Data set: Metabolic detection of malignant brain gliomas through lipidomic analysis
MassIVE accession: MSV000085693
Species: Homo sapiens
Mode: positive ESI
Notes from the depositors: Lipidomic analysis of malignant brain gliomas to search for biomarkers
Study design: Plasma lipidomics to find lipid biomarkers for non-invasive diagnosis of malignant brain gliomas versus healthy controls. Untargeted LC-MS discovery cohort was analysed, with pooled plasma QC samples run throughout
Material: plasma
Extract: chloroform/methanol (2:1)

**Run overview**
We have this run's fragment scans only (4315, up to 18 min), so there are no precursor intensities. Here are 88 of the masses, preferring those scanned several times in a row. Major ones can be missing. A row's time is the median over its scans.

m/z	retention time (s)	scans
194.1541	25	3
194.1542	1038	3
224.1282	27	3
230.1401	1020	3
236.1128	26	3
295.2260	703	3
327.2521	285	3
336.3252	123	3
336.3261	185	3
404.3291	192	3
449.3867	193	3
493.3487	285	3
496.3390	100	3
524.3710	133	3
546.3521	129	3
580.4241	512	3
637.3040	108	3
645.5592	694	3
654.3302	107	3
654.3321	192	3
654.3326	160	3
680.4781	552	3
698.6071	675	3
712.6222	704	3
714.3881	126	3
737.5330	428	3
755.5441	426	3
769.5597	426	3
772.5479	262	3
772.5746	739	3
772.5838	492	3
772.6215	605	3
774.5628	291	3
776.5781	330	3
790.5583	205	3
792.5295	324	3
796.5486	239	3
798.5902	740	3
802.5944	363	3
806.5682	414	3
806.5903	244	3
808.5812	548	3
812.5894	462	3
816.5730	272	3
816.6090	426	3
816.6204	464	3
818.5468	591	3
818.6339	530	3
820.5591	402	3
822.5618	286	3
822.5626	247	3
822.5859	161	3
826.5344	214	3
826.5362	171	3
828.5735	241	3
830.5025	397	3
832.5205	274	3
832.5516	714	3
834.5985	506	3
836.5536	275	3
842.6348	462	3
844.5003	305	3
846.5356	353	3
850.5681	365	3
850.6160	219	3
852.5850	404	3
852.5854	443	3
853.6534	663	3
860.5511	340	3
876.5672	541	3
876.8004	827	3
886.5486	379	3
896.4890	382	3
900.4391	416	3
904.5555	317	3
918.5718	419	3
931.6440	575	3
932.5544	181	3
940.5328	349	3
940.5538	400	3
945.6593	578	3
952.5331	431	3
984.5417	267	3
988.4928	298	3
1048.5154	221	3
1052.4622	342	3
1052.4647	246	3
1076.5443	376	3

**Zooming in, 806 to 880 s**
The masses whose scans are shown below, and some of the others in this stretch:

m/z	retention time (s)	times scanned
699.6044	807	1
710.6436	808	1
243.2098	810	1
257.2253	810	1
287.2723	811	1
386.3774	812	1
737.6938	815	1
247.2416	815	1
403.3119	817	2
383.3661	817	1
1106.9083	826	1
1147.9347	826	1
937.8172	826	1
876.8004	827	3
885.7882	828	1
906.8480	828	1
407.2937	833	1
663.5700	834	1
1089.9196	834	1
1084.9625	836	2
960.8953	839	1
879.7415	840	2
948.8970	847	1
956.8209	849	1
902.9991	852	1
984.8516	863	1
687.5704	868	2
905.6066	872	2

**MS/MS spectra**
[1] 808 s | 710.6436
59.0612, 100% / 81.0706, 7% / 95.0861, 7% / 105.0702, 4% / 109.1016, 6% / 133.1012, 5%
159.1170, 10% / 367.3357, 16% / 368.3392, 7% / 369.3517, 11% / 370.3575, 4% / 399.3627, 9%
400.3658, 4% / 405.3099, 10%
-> The ion is C47H84NO3+. Some main peaks are unassigned, so the spectrum may be mixed.

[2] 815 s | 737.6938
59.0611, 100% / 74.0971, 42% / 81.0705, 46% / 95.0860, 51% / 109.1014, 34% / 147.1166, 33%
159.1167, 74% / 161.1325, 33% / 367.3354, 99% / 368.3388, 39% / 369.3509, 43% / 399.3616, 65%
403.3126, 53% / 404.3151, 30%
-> Ion formula probably C49H89N2O2+. Another ion of the same compound would help confirm this. (p = 0.62).
Peaks:
- 399.3616 = C28H47O+
- 161.1325 = C12H17+
- 159.1167 = C12H15+
- 147.1166 = C11H15+
- 109.1014 = C8H13+
- 95.0860 = C7H11+
- 81.0705 = C6H9+
- 74.0971 = C4H12N+
- 59.0611 = C2H7N2+

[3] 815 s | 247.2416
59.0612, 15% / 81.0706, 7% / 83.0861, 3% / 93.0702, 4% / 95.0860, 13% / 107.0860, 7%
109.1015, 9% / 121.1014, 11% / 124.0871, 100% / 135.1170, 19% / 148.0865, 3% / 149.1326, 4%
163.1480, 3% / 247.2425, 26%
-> The ion is C18H31+. This scan alone may not settle the call. Some main peaks are unassigned, so the spectrum may be mixed.

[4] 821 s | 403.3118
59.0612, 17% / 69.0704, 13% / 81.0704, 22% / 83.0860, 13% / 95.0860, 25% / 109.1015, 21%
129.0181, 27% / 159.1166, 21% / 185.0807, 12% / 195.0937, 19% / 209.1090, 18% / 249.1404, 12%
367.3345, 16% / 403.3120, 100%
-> Low-mass fragments fit 109.1015 C8H13+, 95.0860 C7H11+, 83.0860 C6H11+, 81.0704 C6H9+, 69.0704 C5H9+, 59.0612 C2H7N2+. No confident formula. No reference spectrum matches.

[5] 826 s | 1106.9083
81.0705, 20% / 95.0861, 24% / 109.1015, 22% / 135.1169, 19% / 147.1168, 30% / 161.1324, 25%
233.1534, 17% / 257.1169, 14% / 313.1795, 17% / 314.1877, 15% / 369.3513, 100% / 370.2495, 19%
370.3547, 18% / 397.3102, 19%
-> Low-mass fragments fit 147.1168 C11H15+, 135.1169 C10H15+, 109.1015 C8H13+, 95.0861 C7H11+, 81.0705 C6H9+. No confident formula. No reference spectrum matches.

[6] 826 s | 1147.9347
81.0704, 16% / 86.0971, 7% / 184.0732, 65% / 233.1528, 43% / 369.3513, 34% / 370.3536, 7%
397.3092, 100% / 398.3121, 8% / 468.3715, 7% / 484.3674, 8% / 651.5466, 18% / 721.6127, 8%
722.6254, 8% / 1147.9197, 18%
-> Low-mass fragments fit 86.0971 C5H12N+, 81.0704 C6H9+. No confident formula. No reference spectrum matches.

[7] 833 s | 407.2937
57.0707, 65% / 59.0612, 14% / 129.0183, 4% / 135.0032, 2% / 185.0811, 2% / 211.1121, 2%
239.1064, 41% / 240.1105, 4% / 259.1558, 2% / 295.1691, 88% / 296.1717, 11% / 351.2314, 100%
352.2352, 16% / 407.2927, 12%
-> Ion formula probably C28H39O2+. (p = 0.71).
Ranked candidates for C28H38O2 [M+H]+:
- 0.26 CC(C)(C)c1cc2c(c(-c3c(O)c(C(C)(C)C)cc4c3CCCC4)c1O)CCCC2
- 0.05 CC(C)=CC1=CC(=C2C=C(C(C)(C)C)C(=O)C(C(C)(C)C)=C2)C=C(C(C)(C)C)C1=O
- 0.03 CC(C)C1=CC(=C=C2C=C(C(C)(C)C)C(=O)C(C(C)(C)C)=C2)C=C(C(C)(C)C)C1=O (in silico)
- 0.66 other
Peaks:
- 407.2927 = C28H39O2+ (precursor)
- 351.2314 = C24H31O2+ loss of C4H8
- 295.1691 = C20H23O2+
- 239.1064 = C16H15O2+
- 57.0707 = C4H9+

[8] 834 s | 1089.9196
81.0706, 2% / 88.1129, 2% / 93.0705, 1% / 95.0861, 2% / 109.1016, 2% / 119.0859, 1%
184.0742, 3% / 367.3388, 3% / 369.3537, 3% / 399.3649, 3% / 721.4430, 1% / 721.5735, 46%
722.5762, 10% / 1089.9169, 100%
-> Low-mass fragments fit 95.0861 C7H11+, 88.1129 C5H14N+. No confident formula. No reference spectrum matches.

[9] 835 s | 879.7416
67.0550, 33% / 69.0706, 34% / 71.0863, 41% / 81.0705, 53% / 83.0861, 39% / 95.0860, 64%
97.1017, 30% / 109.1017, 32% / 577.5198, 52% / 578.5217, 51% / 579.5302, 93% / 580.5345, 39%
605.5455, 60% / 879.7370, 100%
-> C55H100NaO6+; most likely C55H100O6 as [M+Na]+. No structure assigned. (p = 0.73). Class: Glycerolipids. This scan alone may not settle the call.
Peaks:
- 879.7370 = C55H100NaO6+ (precursor)
- 605.5455 = C37H74NaO4+
- 579.5302 = C35H72NaO4+
- 109.1017 = C8H13+
- 97.1017 = C7H13+
- 95.0860 = C7H11+
- 83.0861 = C6H11+
- 81.0705 = C6H9+
- 71.0863 = C5H11+
- 69.0706 = C5H9+
- 67.0550 = C5H7+

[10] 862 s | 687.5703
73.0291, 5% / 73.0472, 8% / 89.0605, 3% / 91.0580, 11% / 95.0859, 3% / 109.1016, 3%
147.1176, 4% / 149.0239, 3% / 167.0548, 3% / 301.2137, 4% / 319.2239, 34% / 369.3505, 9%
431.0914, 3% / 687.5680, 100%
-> Likely the lipid CE 18:2;O (C45H76O3, [M+Na]+). (p = 0.76).
Peaks:
- 687.5680 = C45H76NaO3+ (precursor)
- 319.2239 = C18H32NaO3+
- 301.2137 = C18H30NaO2+
- 149.0239 = C8H5O3+
- 147.1176 = C11H15+
- 109.1016 = C8H13+
- 95.0859 = C7H11+
- 73.0291 = C3H5O2+

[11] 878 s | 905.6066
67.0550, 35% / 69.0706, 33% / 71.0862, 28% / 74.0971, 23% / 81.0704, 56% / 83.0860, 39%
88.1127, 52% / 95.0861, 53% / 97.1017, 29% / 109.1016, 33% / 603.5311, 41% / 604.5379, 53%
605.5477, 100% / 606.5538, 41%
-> Low-mass fragments fit 109.1016 C8H13+, 97.1017 C7H13+, 95.0861 C7H11+, 88.1127 C5H14N+, 83.0860 C6H11+, 81.0704 C6H9+, 74.0971 C4H12N+, 71.0862 C5H11+, 69.0706 C5H9+, 67.0550 C5H7+. No confident formula. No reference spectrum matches.

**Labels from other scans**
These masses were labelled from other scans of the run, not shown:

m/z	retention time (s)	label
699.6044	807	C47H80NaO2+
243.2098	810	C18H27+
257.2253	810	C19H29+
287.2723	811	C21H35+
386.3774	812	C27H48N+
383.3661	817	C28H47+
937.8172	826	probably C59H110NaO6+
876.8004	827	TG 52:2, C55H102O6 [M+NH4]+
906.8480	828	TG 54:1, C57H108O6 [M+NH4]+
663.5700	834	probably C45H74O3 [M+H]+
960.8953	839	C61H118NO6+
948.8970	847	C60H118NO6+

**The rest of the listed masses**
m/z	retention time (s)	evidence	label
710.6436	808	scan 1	probably C47H84NO3+ (the spectrum may be mixed)
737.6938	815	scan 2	tentatively C49H89N2O2+
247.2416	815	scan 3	probably C18H31+ (the spectrum may be mixed)
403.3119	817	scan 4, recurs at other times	unknown (perhaps background, or a peak's tail)
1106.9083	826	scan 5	unknown
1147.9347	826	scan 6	unknown
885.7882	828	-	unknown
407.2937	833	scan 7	tentatively C28H39O2+
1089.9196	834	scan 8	unknown
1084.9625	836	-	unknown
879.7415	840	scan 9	probably C55H100O6 [M+Na]+
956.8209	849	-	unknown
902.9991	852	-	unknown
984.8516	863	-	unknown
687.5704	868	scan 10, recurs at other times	likely CE 18:2;O, C45H76O3 [M+Na]+ (perhaps background, or a peak's tail)
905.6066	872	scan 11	unknown